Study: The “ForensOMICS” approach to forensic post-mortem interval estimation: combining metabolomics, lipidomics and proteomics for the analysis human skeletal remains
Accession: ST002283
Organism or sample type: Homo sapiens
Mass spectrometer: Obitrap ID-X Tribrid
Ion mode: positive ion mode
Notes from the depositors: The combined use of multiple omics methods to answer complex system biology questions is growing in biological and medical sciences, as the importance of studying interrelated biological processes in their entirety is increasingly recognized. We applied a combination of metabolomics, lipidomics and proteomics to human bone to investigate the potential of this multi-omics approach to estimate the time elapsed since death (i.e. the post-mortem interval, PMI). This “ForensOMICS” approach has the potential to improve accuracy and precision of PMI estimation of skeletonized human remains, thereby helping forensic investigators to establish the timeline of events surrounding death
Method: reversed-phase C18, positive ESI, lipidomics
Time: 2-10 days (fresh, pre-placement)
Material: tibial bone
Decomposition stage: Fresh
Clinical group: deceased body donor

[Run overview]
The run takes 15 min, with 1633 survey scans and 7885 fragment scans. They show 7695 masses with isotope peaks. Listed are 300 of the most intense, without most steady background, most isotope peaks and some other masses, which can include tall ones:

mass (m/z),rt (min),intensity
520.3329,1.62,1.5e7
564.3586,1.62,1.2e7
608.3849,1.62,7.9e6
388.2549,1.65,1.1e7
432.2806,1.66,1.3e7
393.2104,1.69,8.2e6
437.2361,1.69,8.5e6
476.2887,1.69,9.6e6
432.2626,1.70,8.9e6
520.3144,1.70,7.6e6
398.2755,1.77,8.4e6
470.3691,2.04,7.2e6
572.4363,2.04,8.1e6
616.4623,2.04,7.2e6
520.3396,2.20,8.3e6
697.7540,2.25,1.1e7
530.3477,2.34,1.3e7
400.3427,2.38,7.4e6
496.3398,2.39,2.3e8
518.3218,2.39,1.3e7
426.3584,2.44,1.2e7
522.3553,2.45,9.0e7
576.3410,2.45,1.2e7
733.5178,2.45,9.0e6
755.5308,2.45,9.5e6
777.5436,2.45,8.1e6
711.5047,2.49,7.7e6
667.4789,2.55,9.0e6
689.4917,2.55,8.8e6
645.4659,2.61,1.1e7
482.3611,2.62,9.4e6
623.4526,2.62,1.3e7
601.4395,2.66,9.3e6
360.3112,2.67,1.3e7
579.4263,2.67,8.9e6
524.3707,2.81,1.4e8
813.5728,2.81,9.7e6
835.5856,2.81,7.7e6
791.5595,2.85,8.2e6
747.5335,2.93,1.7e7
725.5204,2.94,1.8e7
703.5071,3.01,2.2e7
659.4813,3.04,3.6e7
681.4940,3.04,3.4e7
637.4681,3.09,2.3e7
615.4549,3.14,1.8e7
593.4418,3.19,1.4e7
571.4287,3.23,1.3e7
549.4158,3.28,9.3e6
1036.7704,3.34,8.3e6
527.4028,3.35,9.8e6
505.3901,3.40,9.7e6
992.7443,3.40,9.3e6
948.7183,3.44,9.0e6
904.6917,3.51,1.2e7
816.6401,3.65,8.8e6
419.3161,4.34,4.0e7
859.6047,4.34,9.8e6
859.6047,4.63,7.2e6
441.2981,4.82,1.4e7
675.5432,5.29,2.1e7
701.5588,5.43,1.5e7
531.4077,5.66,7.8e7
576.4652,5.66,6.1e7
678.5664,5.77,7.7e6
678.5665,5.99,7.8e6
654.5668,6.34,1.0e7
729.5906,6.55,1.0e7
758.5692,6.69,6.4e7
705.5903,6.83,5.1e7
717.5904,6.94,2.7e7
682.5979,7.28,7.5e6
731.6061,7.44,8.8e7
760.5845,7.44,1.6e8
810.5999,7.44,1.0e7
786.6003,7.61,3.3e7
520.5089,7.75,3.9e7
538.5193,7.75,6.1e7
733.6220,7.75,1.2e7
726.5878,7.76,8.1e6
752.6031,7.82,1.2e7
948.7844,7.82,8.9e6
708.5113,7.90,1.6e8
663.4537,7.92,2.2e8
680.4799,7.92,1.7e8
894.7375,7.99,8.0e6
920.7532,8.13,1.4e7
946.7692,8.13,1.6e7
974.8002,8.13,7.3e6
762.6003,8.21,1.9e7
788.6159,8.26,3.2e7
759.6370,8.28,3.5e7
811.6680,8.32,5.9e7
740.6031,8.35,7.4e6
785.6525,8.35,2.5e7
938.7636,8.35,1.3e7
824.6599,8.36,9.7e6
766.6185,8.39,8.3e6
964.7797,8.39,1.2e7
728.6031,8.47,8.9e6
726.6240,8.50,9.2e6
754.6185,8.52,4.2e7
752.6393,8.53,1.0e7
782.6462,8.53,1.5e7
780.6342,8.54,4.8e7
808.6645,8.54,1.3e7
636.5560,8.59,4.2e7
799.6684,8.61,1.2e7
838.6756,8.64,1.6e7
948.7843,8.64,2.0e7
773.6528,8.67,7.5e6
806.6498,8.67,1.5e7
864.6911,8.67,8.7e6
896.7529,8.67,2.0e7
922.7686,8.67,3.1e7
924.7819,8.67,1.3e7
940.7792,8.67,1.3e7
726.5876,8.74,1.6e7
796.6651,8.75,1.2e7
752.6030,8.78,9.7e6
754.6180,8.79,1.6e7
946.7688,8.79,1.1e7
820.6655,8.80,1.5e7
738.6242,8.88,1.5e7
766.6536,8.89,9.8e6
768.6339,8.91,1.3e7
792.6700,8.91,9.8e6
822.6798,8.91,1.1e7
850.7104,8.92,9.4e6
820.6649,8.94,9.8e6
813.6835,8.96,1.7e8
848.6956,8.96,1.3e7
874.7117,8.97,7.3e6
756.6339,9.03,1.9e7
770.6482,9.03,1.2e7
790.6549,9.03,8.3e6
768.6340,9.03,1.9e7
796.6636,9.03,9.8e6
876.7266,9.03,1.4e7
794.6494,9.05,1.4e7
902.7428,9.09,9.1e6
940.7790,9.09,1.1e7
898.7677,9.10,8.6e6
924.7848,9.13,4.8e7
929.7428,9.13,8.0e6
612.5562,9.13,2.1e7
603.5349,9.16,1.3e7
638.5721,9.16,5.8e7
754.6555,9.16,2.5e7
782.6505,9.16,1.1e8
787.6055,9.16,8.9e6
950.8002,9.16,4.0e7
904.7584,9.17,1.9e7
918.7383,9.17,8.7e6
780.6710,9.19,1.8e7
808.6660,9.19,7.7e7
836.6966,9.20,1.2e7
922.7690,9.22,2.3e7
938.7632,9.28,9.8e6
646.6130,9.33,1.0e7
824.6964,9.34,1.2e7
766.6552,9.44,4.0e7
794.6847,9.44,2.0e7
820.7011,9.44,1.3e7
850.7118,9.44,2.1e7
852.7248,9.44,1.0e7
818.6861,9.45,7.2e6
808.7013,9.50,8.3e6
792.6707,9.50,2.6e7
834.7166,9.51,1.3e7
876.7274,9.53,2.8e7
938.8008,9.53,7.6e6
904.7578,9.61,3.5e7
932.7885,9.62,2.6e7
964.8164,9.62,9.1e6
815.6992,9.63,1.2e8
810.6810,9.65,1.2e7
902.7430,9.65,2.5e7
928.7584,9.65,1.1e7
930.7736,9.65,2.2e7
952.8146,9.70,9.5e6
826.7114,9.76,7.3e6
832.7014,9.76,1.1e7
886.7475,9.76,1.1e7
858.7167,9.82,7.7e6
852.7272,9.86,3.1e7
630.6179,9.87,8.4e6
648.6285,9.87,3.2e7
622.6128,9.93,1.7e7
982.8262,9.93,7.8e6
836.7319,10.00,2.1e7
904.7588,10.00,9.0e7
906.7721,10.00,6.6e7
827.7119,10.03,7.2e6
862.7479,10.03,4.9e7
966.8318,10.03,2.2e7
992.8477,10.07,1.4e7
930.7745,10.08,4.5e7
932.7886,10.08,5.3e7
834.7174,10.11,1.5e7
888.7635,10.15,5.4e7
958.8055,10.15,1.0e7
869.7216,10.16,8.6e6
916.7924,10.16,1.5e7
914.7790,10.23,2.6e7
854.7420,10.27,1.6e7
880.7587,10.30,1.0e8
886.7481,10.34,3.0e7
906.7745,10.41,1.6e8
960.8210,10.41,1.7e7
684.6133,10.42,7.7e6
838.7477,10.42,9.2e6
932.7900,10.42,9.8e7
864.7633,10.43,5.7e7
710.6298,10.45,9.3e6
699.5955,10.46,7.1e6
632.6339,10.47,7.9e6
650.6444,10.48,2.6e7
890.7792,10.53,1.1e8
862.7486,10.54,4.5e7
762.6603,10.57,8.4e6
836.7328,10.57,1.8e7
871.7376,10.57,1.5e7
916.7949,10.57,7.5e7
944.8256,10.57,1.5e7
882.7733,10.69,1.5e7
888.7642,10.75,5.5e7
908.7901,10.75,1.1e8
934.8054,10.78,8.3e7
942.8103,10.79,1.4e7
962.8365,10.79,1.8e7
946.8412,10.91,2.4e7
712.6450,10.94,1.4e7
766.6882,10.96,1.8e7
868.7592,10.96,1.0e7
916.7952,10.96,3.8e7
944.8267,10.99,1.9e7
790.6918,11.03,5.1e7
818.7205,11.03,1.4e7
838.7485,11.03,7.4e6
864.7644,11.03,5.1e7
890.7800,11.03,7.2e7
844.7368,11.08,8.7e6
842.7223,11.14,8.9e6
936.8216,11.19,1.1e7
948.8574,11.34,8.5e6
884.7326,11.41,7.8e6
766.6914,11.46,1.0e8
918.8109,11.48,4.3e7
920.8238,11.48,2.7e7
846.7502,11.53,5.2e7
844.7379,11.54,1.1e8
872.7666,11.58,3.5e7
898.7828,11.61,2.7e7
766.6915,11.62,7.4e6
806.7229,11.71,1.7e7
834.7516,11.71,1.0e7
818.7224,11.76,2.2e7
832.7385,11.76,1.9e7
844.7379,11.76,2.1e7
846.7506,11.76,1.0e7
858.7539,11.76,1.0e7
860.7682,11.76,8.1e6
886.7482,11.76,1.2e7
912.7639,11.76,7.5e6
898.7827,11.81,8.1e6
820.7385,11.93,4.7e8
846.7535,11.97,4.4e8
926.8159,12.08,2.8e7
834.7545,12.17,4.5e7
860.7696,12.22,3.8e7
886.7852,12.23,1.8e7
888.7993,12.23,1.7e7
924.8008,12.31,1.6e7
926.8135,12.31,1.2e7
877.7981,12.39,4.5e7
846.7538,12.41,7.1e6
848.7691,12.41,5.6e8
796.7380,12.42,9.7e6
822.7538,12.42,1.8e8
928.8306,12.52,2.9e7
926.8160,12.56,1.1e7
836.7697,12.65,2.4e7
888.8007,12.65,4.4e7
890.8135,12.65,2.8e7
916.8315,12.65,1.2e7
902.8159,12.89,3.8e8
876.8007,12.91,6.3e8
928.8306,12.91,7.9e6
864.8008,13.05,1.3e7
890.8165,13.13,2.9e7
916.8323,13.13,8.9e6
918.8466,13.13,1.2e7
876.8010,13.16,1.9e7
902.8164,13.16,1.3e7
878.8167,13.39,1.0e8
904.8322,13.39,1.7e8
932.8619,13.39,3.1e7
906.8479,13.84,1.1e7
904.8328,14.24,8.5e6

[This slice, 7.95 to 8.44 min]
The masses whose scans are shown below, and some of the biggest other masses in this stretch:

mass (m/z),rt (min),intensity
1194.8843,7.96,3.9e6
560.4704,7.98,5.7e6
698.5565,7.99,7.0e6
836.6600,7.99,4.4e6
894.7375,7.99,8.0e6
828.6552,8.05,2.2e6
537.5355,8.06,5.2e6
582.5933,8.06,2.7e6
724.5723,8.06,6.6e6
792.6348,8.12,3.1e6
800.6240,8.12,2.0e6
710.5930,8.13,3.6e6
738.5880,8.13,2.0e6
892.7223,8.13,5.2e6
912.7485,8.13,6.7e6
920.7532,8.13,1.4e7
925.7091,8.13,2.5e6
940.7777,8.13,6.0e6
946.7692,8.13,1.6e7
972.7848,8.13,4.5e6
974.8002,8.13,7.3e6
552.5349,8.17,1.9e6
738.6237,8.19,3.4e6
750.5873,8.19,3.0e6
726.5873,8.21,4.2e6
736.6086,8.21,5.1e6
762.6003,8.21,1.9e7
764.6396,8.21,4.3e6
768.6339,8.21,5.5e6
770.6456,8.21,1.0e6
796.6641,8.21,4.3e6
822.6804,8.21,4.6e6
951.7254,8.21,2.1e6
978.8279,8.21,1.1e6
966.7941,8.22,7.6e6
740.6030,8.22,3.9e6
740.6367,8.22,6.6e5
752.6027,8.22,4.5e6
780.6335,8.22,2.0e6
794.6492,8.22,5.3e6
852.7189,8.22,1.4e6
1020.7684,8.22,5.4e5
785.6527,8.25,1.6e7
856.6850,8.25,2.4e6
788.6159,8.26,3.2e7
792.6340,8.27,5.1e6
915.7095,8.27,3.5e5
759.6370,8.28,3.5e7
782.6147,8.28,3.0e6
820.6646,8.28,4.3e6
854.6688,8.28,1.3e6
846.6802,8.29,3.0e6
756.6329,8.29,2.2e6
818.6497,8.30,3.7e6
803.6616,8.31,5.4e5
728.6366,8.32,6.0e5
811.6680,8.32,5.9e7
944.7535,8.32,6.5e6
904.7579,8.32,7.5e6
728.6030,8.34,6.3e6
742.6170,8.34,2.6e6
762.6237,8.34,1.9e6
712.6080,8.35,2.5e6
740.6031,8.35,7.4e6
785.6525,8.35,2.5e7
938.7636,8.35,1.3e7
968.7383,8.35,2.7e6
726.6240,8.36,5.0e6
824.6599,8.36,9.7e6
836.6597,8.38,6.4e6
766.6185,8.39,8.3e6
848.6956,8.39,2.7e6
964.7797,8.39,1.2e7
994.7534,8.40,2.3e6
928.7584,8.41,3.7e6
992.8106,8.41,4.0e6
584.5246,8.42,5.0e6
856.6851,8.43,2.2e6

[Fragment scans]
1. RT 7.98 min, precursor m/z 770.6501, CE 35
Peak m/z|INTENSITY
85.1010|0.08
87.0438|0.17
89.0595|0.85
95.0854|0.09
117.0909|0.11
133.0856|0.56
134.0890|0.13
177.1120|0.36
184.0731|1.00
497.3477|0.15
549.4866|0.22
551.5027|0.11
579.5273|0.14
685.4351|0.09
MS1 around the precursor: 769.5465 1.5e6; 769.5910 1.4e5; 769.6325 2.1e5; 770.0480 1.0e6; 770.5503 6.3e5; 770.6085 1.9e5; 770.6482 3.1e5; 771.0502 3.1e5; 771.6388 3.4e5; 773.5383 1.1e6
By mass alone: 133.0856 C6H13O3+, 117.0909 C6H13O2+, 95.0854 C7H11+, 89.0595 C4H9O2+, 87.0438 C4H7O2+, 85.1010 C6H13+. Often a marker: 133.0856 (polyethylene glycol unit), 89.0595 (polyethylene glycol unit); isomers are possible. The spectrum may be mixed.

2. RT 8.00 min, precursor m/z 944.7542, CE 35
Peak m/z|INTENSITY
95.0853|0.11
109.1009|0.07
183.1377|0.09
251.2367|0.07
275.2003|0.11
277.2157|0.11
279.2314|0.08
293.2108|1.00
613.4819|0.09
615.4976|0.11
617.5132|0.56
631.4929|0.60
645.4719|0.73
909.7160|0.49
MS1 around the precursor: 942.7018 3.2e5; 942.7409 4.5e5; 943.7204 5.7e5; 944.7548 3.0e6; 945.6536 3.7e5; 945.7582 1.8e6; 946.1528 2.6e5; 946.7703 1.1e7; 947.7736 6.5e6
Ion C57H102NO9+, likely [M+NH4]+ of C57H98O9; structure open. Confidence 0.79.
Fragment ions: 95.0853: C7H11+; 109.1009: C8H13+; 183.1377: C11H19O2+; 251.2367: C17H31O+; 275.2003: C18H27O2+; 277.2157: C18H29O2+; 279.2314: C18H31O2+; 293.2108: C18H29O3+; 613.4819: C39H65O5+; 615.4976: C39H67O5+; 617.5132: C39H69O5+; 631.4929: C39H67O6+; 645.4719: C39H65O7+; 909.7160: C57H97O8+

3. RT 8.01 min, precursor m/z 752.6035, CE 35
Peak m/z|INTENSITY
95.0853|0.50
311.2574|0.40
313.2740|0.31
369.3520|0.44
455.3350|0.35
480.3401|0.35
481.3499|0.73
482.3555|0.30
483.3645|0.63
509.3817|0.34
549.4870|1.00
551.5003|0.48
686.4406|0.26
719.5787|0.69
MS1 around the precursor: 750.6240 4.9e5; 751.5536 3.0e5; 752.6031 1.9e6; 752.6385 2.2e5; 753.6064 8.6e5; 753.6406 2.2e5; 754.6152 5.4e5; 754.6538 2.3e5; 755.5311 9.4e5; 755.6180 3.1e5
Ion formula probably C44H82NO8+.
Fragment ions: 95.0853: C7H11+; 311.2574: C19H35O3+; 313.2740: C19H37O3+; 369.3520: C27H45+; 455.3350: C26H47O6+; 481.3499: C28H49O6+; 509.3817: C30H53O6+; 549.4870: C35H65O4+; 551.5003: C35H67O4+

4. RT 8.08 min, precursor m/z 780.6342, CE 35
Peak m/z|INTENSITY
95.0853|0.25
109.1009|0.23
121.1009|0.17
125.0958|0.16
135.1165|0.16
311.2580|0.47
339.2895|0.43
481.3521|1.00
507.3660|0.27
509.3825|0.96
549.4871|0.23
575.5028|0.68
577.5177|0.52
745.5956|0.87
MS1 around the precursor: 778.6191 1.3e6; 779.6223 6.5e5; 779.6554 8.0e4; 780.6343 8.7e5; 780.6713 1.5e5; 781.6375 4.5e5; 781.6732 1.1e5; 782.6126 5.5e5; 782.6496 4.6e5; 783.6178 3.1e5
Ion formula probably C46H86NO8+.
Fragment ions: 95.0853: C7H11+; 109.1009: C8H13+; 121.1009: C9H13+; 125.0958: C8H13O+; 135.1165: C10H15+; 311.2580: C19H35O3+; 339.2895: C21H39O3+; 481.3521: C28H49O6+; 507.3660: C30H51O6+; 509.3825: C30H53O6+; 549.4871: C35H65O4+; 575.5028: C37H67O4+; 577.5177: C37H69O4+; 745.5956: C46H81O7+

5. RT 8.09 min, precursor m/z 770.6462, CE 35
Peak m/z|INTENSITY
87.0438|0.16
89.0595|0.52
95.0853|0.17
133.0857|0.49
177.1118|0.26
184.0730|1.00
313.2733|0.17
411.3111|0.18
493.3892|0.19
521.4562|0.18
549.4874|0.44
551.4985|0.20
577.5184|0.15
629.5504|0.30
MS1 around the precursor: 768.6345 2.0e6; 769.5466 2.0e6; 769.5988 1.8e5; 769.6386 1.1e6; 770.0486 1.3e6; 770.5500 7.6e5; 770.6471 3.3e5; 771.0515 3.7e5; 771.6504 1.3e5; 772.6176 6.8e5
By mass alone: 133.0857 C6H13O3+, 95.0853 C7H11+, 89.0595 C4H9O2+, 87.0438 C4H7O2+. Often a marker: 133.0857 (polyethylene glycol unit), 89.0595 (polyethylene glycol unit); isomers are possible. The spectrum may be mixed.

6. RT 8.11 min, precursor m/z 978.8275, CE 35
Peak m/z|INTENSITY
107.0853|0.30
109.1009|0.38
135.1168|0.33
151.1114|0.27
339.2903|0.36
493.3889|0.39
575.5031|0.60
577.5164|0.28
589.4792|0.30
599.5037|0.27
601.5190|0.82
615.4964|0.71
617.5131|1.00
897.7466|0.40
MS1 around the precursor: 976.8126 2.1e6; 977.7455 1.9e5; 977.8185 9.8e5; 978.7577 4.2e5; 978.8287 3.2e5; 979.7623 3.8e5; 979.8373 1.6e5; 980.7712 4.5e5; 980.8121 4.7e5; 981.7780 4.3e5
By mass alone: 151.1114 C10H15O+, 135.1168 C10H15+, 109.1009 C8H13+, 107.0853 C8H11+. The spectrum may be mixed.

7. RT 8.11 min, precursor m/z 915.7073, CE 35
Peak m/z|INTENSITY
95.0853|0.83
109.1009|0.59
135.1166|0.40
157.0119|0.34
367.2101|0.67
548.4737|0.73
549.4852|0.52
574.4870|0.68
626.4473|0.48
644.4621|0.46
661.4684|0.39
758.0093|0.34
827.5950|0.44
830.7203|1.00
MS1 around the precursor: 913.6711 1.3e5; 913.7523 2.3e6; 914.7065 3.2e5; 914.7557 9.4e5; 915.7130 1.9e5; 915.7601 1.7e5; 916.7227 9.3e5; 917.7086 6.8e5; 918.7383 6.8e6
By mass alone: 135.1166 C10H15+, 109.1009 C8H13+, 95.0853 C7H11+.

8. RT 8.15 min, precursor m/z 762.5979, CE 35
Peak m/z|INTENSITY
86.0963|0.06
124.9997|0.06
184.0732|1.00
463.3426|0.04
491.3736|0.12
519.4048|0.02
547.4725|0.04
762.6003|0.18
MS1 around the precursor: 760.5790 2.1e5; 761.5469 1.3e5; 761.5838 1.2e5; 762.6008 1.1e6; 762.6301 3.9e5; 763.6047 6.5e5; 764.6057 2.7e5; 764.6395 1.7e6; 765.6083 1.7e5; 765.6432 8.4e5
phosphatidylcholine; PC 34:0; C42H84NO8P; [M+H]+.
Fragment ions: 86.0963: C5H12N+; 124.9997: C2H6O4P+; 184.0732: C5H15NO4P+; 762.6003: C42H85NO8P+ precursor

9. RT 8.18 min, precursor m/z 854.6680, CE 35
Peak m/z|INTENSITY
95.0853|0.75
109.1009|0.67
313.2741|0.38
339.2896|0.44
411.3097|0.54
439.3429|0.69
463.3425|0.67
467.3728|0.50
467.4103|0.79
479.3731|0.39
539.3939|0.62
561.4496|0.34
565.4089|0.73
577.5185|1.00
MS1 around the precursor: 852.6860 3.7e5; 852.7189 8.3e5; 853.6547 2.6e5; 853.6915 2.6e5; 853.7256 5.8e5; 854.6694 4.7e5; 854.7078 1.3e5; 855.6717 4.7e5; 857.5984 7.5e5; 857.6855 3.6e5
By mass alone: 109.1009 C8H13+, 95.0853 C7H11+.

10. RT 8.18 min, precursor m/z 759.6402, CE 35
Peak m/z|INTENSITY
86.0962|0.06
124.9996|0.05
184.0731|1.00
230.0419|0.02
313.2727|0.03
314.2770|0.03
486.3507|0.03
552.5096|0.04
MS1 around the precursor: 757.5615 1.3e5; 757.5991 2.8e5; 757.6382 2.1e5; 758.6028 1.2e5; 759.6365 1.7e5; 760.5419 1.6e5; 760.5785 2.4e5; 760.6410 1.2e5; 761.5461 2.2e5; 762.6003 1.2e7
[M+H]+ of SM 38:1;O2, C43H87N2O6P (rule-based lipid annotation). Sum composition; the individual chains are not resolved.
Fragment ions: 86.0962: C5H12N+; 124.9996: C2H6O4P+; 184.0731: C5H15NO4P+

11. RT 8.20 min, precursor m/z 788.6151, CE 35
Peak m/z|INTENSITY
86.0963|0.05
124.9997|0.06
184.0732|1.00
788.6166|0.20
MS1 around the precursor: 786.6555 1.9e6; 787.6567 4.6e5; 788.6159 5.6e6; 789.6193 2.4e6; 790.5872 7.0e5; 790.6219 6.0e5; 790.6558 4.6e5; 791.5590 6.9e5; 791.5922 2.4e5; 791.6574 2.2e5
Lipid PC 36:1 (C44H86NO8P, [M+H]+); chains and positions are not fixed. Confidence 0.95.
Fragment ions: 86.0963: C5H12N+; 124.9997: C2H6O4P+; 184.0732: C5H15NO4P+; 788.6166: C44H87NO8P+ precursor

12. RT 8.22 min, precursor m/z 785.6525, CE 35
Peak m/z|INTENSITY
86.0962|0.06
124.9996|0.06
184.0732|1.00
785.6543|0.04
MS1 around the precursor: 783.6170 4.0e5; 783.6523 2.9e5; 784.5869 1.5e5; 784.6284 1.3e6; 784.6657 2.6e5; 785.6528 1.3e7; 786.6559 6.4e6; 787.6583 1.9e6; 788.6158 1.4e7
Lipid SM 40:2;O2 (C45H89N2O6P, [M+H]+); chains and positions are not fixed. Confidence 0.97.
Fragment ions: 86.0962: C5H12N+; 124.9996: C2H6O4P+; 184.0732: C5H15NO4P+; 785.6543: C45H90N2O6P+ precursor

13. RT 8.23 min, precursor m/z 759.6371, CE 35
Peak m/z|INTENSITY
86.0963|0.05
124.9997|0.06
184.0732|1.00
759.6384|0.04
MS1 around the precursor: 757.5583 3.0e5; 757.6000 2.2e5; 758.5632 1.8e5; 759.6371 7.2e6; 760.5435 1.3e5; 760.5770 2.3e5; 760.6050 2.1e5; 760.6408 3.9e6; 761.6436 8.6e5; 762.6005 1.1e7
Ion C43H88N2O6P+, likely [M+H]+ of C43H87N2O6P; structure open. Confidence 0.97. Class: Sphingolipids.
Fragment ions: 86.0963: C5H12N+; 124.9997: C2H6O4P+; 184.0732: C5H15NO4P+; 759.6384: C43H88N2O6P+ precursor

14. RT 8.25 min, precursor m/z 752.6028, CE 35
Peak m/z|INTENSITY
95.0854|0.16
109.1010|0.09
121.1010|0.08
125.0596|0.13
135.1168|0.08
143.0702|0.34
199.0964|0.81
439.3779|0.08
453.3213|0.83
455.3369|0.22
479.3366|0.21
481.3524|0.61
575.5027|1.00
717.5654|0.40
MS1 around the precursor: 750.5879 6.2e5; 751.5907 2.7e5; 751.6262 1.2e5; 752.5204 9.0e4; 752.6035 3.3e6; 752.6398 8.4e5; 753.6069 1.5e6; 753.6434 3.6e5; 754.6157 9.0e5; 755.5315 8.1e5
Ion C44H82NO8+, likely [M+NH4]+ of C44H78O8; structure open. Confidence 0.93. Class: Glycerolipids.
Fragment ions: 95.0854: C7H11+; 109.1010: C8H13+; 121.1010: C9H13+; 125.0596: C7H9O2+; 135.1168: C10H15+; 143.0702: C7H11O3+; 199.0964: C10H15O4+; 439.3779: C27H51O4+; 453.3213: C26H45O6+; 455.3369: C26H47O6+; 479.3366: C28H47O6+; 481.3524: C28H49O6+; 575.5027: C37H67O4+; 717.5654: C44H77O7+

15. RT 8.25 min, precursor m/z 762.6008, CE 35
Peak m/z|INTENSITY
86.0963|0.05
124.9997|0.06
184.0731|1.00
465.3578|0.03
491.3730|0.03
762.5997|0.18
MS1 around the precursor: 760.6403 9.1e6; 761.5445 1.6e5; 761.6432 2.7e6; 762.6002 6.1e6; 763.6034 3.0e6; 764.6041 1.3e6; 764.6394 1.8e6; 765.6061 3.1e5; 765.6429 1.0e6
Fragments are those of a phosphatidylcholine. Mass fits PC 34:0, C42H84NO8P, as [M+H]+.
Fragment ions: 86.0963: C5H12N+; 124.9997: C2H6O4P+; 184.0731: C5H15NO4P+; 762.5997: C42H85NO8P+ precursor

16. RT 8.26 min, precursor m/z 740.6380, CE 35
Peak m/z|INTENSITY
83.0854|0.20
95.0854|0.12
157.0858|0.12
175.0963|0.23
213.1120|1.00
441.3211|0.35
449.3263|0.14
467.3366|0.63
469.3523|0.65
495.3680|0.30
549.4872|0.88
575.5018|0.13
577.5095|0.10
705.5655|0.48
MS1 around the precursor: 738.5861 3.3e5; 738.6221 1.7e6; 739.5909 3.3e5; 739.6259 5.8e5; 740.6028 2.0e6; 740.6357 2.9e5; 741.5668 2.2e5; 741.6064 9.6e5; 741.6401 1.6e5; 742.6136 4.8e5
The ion is C44H86NO7+. Confidence 0.97. Class: Glycerolipids. This scan alone may not settle the call. The spectrum may be mixed.
Fragment ions: 83.0854: C6H11+; 95.0854: C7H11+; 157.0858: C8H13O3+; 175.0963: C8H15O4+; 213.1120: C11H17O4+; 441.3211: C25H45O6+; 469.3523: C27H49O6+; 549.4872: C35H65O4+

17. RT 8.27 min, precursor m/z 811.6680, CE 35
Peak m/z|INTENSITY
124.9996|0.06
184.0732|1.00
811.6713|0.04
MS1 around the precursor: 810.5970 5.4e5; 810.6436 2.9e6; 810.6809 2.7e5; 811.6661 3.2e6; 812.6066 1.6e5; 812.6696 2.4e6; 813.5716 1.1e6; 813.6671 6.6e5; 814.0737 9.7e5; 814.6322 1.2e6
sphingomyelin; SM 42:3;O2; C47H91N2O6P; [M+H]+.
Fragment ions: 124.9996: C2H6O4P+; 184.0732: C5H15NO4P+; 811.6713: C47H92N2O6P+ precursor

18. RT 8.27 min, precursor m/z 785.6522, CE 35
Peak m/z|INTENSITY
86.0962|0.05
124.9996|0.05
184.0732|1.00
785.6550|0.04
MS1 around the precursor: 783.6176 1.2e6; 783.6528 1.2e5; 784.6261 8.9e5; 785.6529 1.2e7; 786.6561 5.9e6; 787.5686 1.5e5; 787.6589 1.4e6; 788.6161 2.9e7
Lipid SM 40:2;O2 (C45H89N2O6P, [M+H]+); chains and positions are not fixed. Confidence 0.96.
Fragment ions: 86.0962: C5H12N+; 124.9996: C2H6O4P+; 184.0732: C5H15NO4P+; 785.6550: C45H90N2O6P+ precursor

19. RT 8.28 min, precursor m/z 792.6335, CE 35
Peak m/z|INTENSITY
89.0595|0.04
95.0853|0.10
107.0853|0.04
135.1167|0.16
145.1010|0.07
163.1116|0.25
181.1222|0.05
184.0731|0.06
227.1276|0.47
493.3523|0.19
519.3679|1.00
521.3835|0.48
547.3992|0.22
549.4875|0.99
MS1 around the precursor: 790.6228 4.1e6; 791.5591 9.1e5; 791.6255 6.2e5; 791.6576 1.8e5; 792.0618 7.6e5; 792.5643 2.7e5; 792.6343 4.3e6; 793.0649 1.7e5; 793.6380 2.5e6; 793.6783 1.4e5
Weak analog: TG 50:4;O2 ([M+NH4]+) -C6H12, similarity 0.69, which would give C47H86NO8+. By mass alone: 163.1116 C11H15O+, 145.1010 C11H13+, 135.1167 C10H15+, 95.0853 C7H11+.

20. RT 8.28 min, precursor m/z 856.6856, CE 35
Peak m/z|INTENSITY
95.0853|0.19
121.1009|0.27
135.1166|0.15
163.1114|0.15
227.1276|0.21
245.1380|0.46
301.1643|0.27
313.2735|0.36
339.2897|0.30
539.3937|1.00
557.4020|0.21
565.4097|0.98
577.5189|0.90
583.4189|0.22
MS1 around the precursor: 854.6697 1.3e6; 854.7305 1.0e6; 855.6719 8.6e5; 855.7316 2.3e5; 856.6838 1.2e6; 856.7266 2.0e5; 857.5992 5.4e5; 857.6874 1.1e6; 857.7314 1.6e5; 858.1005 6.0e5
Ion formula probably C49H94NO10+.
Fragment ions: 95.0853: C7H11+; 121.1009: C9H13+; 135.1166: C10H15+; 163.1114: C11H15O+; 227.1276: C12H19O4+; 245.1380: C12H21O5+; 301.1643: C15H25O6+; 313.2735: C19H37O3+; 339.2897: C21H39O3+; 539.3937: C31H55O7+; 557.4020: C31H57O8+; 577.5189: C37H69O4+; 583.4189: C33H59O8+

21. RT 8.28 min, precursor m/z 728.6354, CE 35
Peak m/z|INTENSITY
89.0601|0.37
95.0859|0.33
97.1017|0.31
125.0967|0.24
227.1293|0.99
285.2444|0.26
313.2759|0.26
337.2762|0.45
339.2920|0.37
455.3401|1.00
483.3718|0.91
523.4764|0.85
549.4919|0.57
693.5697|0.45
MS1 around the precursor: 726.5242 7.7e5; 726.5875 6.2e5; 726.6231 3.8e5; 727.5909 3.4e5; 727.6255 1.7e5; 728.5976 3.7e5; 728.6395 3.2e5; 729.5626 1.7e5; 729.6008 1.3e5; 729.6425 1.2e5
Ion formula probably C43H86NO7+. The spectrum may be mixed.

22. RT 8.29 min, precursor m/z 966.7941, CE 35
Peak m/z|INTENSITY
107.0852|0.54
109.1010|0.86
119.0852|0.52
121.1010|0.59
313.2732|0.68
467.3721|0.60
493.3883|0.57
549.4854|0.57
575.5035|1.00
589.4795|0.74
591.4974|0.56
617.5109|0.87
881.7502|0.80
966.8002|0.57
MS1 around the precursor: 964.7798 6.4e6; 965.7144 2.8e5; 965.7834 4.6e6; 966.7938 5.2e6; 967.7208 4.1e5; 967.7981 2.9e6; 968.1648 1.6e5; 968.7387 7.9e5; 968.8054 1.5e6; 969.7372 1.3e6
By mass alone: 121.1010 C9H13+, 119.0852 C9H11+, 109.1010 C8H13+, 107.0852 C8H11+.

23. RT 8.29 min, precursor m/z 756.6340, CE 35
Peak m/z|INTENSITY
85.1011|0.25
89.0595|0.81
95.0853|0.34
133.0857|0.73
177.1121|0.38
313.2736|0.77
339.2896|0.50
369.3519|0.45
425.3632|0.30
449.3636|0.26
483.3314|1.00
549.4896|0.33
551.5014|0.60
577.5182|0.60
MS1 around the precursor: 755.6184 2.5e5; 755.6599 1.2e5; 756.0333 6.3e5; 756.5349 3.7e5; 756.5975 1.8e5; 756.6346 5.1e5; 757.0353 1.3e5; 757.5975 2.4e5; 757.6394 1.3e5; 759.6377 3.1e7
Ion formula probably C44H86NO8+. This scan alone may not settle the call. Confidence 0.71. The spectrum may be mixed.
Fragment ions: 85.1011: C6H13+; 95.0853: C7H11+; 313.2736: C19H37O3+; 339.2896: C21H39O3+; 369.3519: C27H45+; 425.3632: C26H49O4+; 551.5014: C35H67O4+; 577.5182: C37H69O4+

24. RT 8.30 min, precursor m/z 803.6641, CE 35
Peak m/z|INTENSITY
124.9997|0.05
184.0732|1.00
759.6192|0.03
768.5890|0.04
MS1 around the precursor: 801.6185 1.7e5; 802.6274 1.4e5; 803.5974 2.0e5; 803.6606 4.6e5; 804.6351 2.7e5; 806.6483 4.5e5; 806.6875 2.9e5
Ion formula probably C45H92N2O7P+.
Fragment ions: 124.9997: C2H6O4P+; 184.0732: C5H15NO4P+

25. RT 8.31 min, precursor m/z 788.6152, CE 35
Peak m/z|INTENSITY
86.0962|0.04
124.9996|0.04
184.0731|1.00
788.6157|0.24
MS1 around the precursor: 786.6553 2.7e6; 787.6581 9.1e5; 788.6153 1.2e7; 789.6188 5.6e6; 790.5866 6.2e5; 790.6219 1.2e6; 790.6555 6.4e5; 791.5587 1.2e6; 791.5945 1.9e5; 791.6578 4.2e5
Lipid PC 36:1 (C44H86NO8P, [M+H]+); chains and positions are not fixed. Confidence 0.95.
Fragment ions: 86.0962: C5H12N+; 124.9996: C2H6O4P+; 184.0731: C5H15NO4P+; 788.6157: C44H87NO8P+ precursor

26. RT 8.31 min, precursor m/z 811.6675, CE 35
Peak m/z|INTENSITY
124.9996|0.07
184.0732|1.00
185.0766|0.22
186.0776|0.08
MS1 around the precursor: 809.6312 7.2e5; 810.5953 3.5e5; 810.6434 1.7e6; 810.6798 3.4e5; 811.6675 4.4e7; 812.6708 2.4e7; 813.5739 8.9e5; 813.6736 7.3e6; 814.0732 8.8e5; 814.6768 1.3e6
[M+H]+ of SM 42:3;O2, C47H91N2O6P (rule-based lipid annotation).
Fragment ions: 124.9996: C2H6O4P+; 184.0732: C5H15NO4P+

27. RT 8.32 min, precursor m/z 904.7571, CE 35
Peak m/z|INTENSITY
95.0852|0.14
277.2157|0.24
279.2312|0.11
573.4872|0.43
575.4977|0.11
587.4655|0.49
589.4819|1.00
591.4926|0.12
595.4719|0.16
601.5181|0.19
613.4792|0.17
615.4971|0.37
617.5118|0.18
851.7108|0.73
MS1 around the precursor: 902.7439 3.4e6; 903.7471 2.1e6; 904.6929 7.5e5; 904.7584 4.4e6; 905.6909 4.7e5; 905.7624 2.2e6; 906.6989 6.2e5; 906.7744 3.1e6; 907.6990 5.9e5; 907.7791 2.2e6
Ion formula probably C55H102NO8+.
Fragment ions: 95.0852: C7H11+; 277.2157: C18H29O2+; 279.2312: C18H31O2+; 573.4872: C37H65O4+; 587.4655: C37H63O5+; 589.4819: C37H65O5+; 601.5181: C39H69O4+; 615.4971: C39H67O5+; 617.5118: C39H69O5+; 851.7108: C55H95O6+

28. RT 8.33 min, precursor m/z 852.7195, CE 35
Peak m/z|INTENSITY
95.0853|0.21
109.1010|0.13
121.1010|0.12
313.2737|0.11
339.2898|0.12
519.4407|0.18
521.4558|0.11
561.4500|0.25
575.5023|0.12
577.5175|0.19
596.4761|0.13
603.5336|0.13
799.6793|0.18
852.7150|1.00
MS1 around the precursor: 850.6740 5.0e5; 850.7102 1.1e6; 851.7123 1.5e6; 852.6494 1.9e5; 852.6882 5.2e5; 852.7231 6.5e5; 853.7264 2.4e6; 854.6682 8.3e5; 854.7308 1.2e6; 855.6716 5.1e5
Ion formula probably C55H95O6+. The spectrum may be mixed.

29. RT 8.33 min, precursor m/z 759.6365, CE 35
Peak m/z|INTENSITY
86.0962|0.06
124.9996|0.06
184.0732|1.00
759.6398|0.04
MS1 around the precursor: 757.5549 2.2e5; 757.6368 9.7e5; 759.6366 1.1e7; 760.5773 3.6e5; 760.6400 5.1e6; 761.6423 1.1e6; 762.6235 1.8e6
Ion C43H88N2O6P+, likely [M+H]+ of C43H87N2O6P; structure open. Confidence 0.97. Class: Sphingolipids.
Fragment ions: 86.0962: C5H12N+; 124.9996: C2H6O4P+; 184.0732: C5H15NO4P+; 759.6398: C43H88N2O6P+ precursor

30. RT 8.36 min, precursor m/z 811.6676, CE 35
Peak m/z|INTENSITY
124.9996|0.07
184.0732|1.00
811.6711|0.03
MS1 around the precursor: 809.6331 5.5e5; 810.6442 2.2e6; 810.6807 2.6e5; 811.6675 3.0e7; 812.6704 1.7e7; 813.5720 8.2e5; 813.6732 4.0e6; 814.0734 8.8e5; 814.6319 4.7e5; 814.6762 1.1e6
Ion C47H92N2O6P+, likely [M+H]+ of C47H91N2O6P; structure open. Confidence 0.90. Class: Sphingolipids.
Fragment ions: 124.9996: C2H6O4P+; 184.0732: C5H15NO4P+; 811.6711: C47H92N2O6P+ precursor

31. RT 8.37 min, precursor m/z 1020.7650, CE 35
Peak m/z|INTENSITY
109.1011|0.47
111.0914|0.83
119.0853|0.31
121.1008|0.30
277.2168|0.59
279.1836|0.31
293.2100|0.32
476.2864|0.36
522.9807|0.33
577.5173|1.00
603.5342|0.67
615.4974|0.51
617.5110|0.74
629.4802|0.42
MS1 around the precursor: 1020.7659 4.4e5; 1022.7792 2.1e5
By mass alone: 121.1008 C9H13+, 119.0853 C9H11+, 111.0914 C6H11N2+, 109.1011 C8H13+.

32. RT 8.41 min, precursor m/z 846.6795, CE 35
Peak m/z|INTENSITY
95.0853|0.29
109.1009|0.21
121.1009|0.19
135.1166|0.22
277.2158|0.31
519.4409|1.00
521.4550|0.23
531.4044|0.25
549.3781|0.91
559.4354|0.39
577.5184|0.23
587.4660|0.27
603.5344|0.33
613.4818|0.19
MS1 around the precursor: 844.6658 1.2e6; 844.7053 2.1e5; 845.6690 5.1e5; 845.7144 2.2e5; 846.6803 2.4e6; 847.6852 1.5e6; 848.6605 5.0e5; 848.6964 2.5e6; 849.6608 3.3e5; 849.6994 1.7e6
By mass alone: 135.1166 C10H15+, 121.1009 C9H13+, 109.1009 C8H13+, 95.0853 C7H11+.

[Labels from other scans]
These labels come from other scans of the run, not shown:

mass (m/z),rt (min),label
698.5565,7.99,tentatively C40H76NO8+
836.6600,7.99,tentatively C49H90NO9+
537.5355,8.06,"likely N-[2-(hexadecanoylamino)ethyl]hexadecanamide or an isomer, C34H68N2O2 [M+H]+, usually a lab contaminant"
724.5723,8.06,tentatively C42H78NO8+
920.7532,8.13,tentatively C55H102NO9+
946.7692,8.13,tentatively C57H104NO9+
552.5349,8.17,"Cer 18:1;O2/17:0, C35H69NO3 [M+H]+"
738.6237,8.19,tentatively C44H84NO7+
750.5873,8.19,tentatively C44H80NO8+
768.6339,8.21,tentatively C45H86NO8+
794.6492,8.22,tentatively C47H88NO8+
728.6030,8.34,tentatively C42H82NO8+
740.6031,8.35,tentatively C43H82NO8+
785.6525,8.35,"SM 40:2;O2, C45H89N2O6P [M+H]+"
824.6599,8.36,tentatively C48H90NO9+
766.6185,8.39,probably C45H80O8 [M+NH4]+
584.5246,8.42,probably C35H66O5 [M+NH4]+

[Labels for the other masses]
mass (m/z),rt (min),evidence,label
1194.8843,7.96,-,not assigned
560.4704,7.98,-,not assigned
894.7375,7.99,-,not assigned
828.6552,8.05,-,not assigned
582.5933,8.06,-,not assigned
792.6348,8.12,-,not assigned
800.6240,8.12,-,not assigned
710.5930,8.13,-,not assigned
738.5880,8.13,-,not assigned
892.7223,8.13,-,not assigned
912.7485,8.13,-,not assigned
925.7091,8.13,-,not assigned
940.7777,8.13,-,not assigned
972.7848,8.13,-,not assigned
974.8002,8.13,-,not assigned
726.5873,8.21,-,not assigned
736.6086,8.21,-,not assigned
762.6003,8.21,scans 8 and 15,"PC 34:0, C42H84NO8P [M+H]+"
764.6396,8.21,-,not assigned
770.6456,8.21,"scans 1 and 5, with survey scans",probably an isotope peak of 768.6339
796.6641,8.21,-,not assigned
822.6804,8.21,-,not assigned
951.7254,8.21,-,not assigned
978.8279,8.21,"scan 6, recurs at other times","not assigned (perhaps background, or a peak's tail)"
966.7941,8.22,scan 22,not assigned
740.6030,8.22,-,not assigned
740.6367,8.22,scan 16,probably C44H86NO7+ (the spectrum may be mixed)
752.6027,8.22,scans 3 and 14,probably C44H78O8 [M+NH4]+
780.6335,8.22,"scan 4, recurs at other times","tentatively C46H86NO8+ (perhaps background, or a peak's tail)"
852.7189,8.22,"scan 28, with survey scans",probably an isotope peak of 851.7126
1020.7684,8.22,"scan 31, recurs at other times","not assigned (perhaps background, or a peak's tail)"
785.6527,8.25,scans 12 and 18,"SM 40:2;O2, C45H89N2O6P [M+H]+"
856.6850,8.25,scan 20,tentatively C49H94NO10+
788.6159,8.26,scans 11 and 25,"PC 36:1, C44H86NO8P [M+H]+"
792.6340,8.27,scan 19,not assigned
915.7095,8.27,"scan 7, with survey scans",probably an isotope peak of 914.7070
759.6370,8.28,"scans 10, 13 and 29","SM 38:1;O2, C43H87N2O6P [M+H]+"
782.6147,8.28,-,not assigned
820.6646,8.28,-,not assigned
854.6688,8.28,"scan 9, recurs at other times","not assigned (perhaps background, or a peak's tail)"
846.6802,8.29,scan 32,not assigned
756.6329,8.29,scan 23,tentatively C44H86NO8+ (the spectrum may be mixed)
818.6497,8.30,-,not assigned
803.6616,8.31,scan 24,tentatively C45H92N2O7P+
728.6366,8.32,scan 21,tentatively C43H86NO7+ (the spectrum may be mixed)
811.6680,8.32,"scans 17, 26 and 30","SM 42:3;O2, C47H91N2O6P [M+H]+"
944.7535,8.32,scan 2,probably C57H98O9 [M+NH4]+
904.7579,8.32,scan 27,tentatively C55H102NO8+
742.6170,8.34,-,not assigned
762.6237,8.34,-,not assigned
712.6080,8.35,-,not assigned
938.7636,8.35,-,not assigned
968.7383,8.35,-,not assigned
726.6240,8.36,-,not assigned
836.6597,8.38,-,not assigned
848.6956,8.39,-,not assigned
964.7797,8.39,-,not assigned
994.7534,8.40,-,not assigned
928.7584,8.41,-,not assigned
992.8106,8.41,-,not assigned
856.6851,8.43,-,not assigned